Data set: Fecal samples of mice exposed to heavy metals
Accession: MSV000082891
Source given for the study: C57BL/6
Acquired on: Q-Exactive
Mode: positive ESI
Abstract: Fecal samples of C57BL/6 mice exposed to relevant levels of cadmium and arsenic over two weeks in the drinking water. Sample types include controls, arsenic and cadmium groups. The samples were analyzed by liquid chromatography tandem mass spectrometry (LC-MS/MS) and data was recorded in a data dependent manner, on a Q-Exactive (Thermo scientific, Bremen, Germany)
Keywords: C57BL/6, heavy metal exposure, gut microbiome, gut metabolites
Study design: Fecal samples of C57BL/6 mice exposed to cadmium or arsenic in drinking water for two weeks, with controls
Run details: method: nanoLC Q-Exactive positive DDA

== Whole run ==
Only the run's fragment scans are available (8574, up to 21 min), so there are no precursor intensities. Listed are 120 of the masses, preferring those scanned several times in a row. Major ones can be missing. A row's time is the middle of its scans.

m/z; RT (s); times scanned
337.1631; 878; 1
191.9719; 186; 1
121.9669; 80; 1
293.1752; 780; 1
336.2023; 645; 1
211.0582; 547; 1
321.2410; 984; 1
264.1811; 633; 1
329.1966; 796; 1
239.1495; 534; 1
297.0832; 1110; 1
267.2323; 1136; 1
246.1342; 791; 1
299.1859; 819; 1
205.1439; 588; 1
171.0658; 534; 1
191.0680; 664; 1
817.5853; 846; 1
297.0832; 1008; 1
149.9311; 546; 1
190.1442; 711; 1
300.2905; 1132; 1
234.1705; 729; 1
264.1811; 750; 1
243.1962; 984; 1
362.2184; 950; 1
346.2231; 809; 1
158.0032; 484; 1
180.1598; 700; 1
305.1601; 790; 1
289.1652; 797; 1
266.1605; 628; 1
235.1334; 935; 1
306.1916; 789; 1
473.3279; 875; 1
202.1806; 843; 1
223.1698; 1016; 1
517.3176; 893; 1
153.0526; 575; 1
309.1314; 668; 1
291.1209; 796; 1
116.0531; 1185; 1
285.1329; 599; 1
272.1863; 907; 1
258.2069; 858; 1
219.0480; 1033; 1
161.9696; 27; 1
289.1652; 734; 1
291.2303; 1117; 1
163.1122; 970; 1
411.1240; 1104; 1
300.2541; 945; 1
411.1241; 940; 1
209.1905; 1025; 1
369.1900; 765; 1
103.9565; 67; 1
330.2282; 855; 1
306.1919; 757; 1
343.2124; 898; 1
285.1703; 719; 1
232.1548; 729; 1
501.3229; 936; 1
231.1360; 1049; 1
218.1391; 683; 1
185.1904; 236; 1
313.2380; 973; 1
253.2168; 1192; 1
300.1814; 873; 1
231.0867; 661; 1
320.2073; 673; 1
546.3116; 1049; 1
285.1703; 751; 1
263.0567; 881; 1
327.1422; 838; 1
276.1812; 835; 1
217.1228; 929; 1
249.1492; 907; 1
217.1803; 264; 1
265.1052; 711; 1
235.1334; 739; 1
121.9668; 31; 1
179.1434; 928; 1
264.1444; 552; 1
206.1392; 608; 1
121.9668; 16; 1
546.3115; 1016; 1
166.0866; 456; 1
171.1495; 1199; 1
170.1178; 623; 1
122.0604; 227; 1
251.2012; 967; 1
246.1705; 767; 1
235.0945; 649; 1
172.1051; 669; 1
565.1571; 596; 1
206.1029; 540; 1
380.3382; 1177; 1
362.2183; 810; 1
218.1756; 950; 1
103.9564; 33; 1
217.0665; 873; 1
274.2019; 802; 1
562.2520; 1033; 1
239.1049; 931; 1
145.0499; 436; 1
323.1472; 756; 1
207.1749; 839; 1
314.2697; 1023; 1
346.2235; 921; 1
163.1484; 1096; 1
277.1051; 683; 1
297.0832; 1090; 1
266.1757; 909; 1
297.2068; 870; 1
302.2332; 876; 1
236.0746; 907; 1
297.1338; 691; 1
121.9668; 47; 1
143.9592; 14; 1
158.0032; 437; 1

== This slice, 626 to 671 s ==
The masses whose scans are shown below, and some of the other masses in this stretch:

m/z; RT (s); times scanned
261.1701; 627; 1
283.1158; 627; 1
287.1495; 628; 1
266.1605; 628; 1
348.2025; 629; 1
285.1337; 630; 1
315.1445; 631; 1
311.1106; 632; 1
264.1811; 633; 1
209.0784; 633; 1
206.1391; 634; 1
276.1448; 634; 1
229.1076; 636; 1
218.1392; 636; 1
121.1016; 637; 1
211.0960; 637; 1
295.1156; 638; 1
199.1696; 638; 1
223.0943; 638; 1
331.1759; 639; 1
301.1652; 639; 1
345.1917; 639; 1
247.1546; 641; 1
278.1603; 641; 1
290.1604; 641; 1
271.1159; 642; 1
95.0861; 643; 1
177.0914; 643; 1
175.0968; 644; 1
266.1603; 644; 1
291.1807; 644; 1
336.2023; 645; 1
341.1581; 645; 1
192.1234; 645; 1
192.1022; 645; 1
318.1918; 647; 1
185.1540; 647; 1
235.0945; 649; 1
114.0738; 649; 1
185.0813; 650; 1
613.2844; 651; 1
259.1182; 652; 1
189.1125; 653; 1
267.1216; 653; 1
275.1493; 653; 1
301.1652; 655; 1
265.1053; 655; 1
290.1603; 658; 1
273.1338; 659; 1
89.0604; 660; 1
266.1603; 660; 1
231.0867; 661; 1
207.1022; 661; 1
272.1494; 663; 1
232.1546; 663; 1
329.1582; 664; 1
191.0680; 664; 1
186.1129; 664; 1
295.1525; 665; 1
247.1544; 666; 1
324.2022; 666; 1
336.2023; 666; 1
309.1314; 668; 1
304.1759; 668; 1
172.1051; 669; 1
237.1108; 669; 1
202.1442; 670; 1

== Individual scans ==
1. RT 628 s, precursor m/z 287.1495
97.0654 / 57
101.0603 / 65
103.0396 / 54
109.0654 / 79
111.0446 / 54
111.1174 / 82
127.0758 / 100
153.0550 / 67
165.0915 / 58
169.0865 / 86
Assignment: Composition C14H23O6+; not identified further. This ion alone may not settle the call.

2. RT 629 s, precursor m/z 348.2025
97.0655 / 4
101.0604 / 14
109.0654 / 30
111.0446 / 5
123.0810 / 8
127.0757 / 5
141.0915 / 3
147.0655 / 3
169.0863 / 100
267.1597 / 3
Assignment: C16H30NO7+; most likely C16H26O7 as [M+NH4]+. No structure assigned.

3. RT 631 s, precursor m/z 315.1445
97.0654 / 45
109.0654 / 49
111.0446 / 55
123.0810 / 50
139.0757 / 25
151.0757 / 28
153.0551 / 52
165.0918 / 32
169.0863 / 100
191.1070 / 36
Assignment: Losses from the precursor: C6H10O4 to 169.0863. Assigned ions: 169.0863 C9H13O3+, 153.0551 C8H9O3+, 123.0810 C8H11O+, 111.0446 C6H7O2+, 109.0654 C7H9O+, 97.0654 C6H9O+. C15H23O7+; most likely C15H22O7 as [M+H]+. No structure assigned.

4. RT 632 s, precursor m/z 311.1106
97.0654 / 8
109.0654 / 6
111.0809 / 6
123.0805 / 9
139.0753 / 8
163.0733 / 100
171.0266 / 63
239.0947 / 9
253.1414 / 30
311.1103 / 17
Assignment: Tentative composition C13H20NaO7+. This ion alone may not settle the call.

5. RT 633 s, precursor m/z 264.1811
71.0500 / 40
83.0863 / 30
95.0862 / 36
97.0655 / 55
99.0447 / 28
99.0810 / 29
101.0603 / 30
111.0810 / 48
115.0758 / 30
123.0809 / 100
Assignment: C12H26NO5+; most likely C12H22O5 as [M+NH4]+. No structure assigned.

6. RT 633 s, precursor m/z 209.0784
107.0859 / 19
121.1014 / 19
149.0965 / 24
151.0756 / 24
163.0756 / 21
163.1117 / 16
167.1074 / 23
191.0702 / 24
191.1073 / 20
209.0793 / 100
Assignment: By mass alone: 107.0859 C8H11+.

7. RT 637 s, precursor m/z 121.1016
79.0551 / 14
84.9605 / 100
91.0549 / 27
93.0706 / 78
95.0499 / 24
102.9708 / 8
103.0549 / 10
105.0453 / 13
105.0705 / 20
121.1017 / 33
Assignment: Losses from the precursor: C2H4 to 93.0706, C3H6 to 79.0551. Composition C9H13+; not identified further. This scan alone may not settle the call.

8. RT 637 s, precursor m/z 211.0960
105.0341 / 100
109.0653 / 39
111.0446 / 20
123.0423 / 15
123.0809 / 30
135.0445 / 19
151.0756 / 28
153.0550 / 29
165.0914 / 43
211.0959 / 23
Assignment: C9H16NaO4+; most likely C9H16O4 as [M+Na]+. No structure assigned.

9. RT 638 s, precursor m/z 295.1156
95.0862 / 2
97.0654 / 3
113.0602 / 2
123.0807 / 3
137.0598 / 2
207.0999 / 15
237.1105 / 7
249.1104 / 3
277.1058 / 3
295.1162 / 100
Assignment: Composition C13H20NaO6+; not identified further. This ion alone may not settle the call.

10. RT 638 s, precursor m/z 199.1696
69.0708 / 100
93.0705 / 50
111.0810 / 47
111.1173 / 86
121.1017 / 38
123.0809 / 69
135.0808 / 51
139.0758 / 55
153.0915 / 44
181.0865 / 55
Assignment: Tentatively 5-Dodecanolide, CCCCCCCC1CCCC(=O)O1 (C12H22O2, [M+H]+). Class: Lactones.
Candidates for C12H22O2 [M+H]+, with the chance of each:
  5-Dodecanolide, CCCCCCCC1CCCC(=O)O1: 57%
  not listed: 43%

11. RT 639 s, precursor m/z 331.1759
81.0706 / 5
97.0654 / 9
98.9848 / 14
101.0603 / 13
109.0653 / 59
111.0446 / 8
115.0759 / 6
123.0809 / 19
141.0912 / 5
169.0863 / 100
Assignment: Assigned product ions: 169.0863 C9H13O3+, 109.0653 C7H9O+. Tentative composition C16H27O7+.

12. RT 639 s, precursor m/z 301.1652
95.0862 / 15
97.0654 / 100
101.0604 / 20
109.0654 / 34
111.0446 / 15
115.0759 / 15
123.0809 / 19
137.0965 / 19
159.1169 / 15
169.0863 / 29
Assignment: Composition C15H25O6+; not identified further.

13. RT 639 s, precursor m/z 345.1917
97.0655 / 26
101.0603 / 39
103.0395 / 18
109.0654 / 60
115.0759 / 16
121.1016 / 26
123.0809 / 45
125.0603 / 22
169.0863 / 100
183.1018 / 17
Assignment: C17H29O7+; most likely C17H28O7 as [M+H]+. No structure assigned.

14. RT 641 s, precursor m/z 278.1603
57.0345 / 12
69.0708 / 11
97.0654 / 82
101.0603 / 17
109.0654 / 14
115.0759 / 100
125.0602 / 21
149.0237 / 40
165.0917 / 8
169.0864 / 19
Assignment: C12H24NO6+; most likely C12H20O6 as [M+NH4]+. No structure assigned.

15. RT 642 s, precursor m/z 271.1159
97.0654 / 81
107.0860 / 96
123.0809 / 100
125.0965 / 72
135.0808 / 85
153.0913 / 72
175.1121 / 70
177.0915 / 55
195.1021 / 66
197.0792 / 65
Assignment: Composition C11H20NaO6+; not identified further. This ion alone may not settle the call.

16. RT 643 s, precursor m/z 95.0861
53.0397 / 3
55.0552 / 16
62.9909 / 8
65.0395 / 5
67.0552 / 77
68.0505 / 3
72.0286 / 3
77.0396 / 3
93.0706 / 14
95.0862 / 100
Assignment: Composition C7H11+; not identified further.

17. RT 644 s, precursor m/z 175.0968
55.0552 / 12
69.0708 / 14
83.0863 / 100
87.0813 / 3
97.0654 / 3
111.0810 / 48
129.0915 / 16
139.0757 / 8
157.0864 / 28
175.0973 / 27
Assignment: [M+H]+ of Suberic acid (C8H14O4); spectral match. O=C(O)CCCCCCC(=O)O. (Fatty Acyls)

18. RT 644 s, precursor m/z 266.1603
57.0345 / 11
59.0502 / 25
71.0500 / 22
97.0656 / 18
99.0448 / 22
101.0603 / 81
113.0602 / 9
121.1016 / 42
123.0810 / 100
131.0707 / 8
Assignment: C11H24NO6+; most likely C11H20O6 as [M+NH4]+. No structure assigned.

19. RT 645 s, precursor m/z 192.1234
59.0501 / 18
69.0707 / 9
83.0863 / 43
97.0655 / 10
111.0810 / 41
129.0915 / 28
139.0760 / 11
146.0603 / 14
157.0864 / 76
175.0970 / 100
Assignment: Comes out with scan 17, and the two masses fit one molecule, C8H14O4, as [M+H]+ there and [M+NH4]+ here. So this ion is probably C8H18NO4+.

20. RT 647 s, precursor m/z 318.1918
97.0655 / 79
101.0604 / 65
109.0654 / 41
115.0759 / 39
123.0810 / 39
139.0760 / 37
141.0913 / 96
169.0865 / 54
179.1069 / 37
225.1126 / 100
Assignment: C15H28NO6+; most likely C15H24O6 as [M+NH4]+. No structure assigned.

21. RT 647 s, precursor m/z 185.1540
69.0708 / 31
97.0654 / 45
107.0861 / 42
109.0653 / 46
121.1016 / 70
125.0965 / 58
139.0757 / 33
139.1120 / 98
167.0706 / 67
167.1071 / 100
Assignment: Losses from the precursor: C2H6O to 139.1120. Composition C11H21O2+; not identified further.

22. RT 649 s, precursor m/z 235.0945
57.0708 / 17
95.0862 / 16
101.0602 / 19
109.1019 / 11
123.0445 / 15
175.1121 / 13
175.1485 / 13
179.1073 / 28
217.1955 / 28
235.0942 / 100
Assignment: Composition C11H16NaO4+; not identified further. This ion alone may not settle the call.

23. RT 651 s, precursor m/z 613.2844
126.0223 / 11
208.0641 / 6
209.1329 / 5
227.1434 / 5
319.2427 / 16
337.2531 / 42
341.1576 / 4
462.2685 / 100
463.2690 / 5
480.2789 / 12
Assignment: Fragments: 227.1434 C16H19O+, 126.0223 C2H8NO3S+. [M+NH4]+ of C26H45NO10S2; a weak lead is 3-Sulfocholyltaurine, CC(CCC(=O)NCCS(=O)(=O)O)C1CCC2C3C(O)CC4CC(OS(=O)(=O)O)CCC4(C)C3CC(O)C12C or something close to it.
Candidates for C26H45NO10S2 [M+NH4]+, with the chance of each:
  3-Sulfocholyltaurine, CC(CCC(=O)NCCS(=O)(=O)O)C1CCC2C3C(O)CC4CC(OS(=O)(=O)O)CCC4(C)C3CC(O)C12C: 28%
  CC(CCC(=O)NCCS(=O)(=O)O)C1CCC2C3C(OS(=O)(=O)O)CC4CC(O)CCC4(C)C3CC(O)C12C: 14%
  CC(CCC(=O)NCCS(=O)(=O)O)C1CCC2C3C(O)CC4CC(O)CCC4(C)C3CC(OS(=O)(=O)O)C12C (in silico): 3%
  not listed: 55%

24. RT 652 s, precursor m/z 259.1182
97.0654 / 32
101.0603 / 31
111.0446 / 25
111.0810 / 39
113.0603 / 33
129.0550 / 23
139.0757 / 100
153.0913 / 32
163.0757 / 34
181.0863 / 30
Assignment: C12H19O6+; most likely C12H18O6 as [M+H]+. No structure assigned.

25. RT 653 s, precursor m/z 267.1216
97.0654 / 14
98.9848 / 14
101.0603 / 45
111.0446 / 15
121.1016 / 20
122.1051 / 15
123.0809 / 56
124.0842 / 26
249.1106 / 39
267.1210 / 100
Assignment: Composition C12H20NaO5+; not identified further. This ion alone may not settle the call.

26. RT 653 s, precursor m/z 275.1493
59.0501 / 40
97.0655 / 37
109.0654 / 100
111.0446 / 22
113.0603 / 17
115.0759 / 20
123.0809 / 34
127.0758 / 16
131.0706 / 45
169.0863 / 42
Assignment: Assigned product ions: 169.0863 C9H13O3+, 131.0706 C6H11O3+, 109.0654 C7H9O+. Tentative composition C13H23O6+.

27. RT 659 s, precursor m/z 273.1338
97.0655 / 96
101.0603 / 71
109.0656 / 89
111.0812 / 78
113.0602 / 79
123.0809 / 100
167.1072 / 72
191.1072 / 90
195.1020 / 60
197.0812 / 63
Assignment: C13H21O6+; most likely C13H20O6 as [M+H]+. No structure assigned.

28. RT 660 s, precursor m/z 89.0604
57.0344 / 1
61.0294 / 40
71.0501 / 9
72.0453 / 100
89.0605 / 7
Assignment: Losses from the precursor: C2H4 to 61.0294. Peaks explained: 71.0501 C4H7O+, 61.0294 C2H5O2+. C4H9O2+; most likely C4H8O2 as [M+H]+. No structure assigned. Much of the strong signal is not assigned to this ion.

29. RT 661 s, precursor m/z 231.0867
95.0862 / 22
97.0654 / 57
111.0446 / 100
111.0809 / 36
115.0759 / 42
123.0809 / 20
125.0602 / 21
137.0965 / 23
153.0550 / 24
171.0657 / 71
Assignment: Assigned ions: 171.0657 C8H11O4+, 115.0759 C6H11O2+, 111.0446 C6H7O2+, 97.0654 C6H9O+. Tentative composition C10H15O6+.
Candidates for C10H14O6 [M+H]+, with the chance of each:
  Protulactone A, CC(=O)OC(C)C1OC2CC(=O)OC2C1O: 14%
  CC(=O)OC1COC2C(OC(C)=O)COC12: 8%
  Xylariacyclone B, COC1=CC(=O)C(OC(C)=O)C(C)(O)C1O: 7%
  not listed: 71%

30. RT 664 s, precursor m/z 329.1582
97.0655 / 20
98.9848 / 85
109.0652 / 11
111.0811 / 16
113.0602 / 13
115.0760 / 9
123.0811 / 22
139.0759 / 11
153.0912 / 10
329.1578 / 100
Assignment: C14H26NaO7+; most likely C14H26O7 as [M+Na]+. No structure assigned. This ion alone may not settle the call.

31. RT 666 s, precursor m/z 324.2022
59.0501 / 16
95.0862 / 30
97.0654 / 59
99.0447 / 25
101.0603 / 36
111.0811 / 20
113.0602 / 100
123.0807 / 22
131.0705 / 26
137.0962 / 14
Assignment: Elutes with scan 30, and together they fit one molecule, C14H26O7, as [M+Na]+ there and [M+NH4]+ here. That would make the ion C14H30NO7+.

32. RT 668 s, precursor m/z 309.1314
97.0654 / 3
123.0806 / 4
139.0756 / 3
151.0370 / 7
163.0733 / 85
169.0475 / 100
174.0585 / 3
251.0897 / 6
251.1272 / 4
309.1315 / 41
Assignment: C14H22NaO6+; most likely C14H22O6 as [M+Na]+. No structure assigned.

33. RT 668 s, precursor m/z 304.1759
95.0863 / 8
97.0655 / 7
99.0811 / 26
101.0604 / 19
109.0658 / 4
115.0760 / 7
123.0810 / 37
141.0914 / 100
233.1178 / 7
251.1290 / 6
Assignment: Fragment formulas: 141.0914 C8H13O2+, 123.0810 C8H11O+. C14H26NO6+; most likely C14H22O6 as [M+NH4]+. No structure assigned.

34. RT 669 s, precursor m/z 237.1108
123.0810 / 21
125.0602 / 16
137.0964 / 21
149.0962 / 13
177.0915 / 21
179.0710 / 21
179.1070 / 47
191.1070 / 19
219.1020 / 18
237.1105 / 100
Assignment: Losses from the precursor: H2O to 219.1020, CH2O2 to 191.1070. Tentative composition C11H18NaO4+.

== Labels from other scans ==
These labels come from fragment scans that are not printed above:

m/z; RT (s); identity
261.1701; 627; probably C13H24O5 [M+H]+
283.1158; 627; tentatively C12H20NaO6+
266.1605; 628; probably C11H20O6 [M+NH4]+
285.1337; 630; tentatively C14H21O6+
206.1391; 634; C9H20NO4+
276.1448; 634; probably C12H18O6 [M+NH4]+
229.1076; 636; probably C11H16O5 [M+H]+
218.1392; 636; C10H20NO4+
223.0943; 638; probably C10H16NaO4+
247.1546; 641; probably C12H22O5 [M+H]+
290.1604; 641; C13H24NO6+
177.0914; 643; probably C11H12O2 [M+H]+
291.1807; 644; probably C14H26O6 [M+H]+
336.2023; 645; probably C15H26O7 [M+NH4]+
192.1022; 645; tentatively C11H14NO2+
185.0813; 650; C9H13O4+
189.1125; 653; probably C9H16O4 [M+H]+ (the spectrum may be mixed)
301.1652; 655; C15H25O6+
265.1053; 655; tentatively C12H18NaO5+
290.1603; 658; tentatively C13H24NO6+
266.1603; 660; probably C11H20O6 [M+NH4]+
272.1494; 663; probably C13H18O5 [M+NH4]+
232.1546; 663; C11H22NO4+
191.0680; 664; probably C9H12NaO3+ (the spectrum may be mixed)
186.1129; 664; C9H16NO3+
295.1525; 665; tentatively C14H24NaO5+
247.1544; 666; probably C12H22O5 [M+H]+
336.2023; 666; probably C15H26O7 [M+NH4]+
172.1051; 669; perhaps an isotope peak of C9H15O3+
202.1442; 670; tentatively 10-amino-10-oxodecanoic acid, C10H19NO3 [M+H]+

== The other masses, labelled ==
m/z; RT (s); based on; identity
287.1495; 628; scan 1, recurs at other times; probably C14H23O6+ (perhaps background, or a peak's tail)
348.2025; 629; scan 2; probably C16H26O7 [M+NH4]+
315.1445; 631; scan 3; probably C15H22O7 [M+H]+
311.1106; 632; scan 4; tentatively C13H20NaO7+
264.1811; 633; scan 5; probably C12H22O5 [M+NH4]+
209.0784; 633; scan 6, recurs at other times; no label (perhaps background, or a peak's tail)
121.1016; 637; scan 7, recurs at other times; probably C9H13+ (perhaps background, or a peak's tail)
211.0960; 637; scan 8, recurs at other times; probably C9H16O4 [M+Na]+ (perhaps background, or a peak's tail)
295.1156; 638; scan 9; probably C13H20NaO6+
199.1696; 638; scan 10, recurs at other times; tentatively 5-Dodecanolide, C12H22O2 [M+H]+ (perhaps background, or a peak's tail)
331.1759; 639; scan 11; tentatively C16H27O7+
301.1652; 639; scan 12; C15H25O6+
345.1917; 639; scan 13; probably C17H28O7 [M+H]+
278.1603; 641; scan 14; probably C12H20O6 [M+NH4]+
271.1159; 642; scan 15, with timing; probably [M+Na]+ of the molecule that gives 266.1603 (C11H20O6)
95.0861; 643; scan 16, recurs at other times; C7H11+ (perhaps background, or a peak's tail)
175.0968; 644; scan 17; putatively Suberic acid, C8H14O4 [M+H]+
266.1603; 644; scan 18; probably C11H20O6 [M+NH4]+
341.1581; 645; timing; probably [M+Na]+ of the molecule that gives 336.2023 (C15H26O7)
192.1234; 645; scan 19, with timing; probably [M+NH4]+ of the molecule that gives 175.0968 (putatively Suberic acid)
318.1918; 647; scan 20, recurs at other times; probably C15H24O6 [M+NH4]+ (perhaps background, or a peak's tail)
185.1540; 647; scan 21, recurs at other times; C11H21O2+ (perhaps background, or a peak's tail)
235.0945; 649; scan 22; probably C11H16NaO4+
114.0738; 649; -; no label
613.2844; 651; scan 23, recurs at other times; tentatively 3-Sulfocholyltaurine or an isomer, C26H45NO10S2 [M+NH4]+ (perhaps background, or a peak's tail)
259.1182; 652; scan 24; probably C12H18O6 [M+H]+
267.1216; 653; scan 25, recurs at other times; probably C12H20NaO5+ (perhaps background, or a peak's tail)
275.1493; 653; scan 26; tentatively C13H23O6+
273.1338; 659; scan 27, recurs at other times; probably C13H20O6 [M+H]+ (perhaps background, or a peak's tail)
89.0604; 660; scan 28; probably C4H8O2 [M+H]+ (the spectrum may be mixed)
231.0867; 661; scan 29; tentatively C10H15O6+
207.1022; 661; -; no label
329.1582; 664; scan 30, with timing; probably [M+Na]+ of the molecule that gives 324.2022 (C14H26O7)
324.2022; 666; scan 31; probably C14H26O7 [M+NH4]+
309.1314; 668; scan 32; probably C14H22O6 [M+Na]+
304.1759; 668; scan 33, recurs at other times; probably C14H22O6 [M+NH4]+ (perhaps background, or a peak's tail)
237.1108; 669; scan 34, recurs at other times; tentatively C11H18NaO4+ (perhaps background, or a peak's tail)

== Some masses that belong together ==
- At 644 s, 2 masses probably come from one molecule, putatively Suberic acid (C8H14O4): 175.0968 [M+H]+ and 192.1234 [M+NH4]+.
- At 644 s, 2 masses probably come from one molecule, C11H20O6: 266.1603 [M+NH4]+ and 271.1159 [M+Na]+.
- At 645 s, 2 masses probably come from one molecule, C15H26O7: 336.2023 [M+NH4]+ and 341.1581 [M+Na]+.
- At 666 s, 2 masses probably come from one molecule, C14H26O7: 324.2022 [M+NH4]+ and 329.1582 [M+Na]+.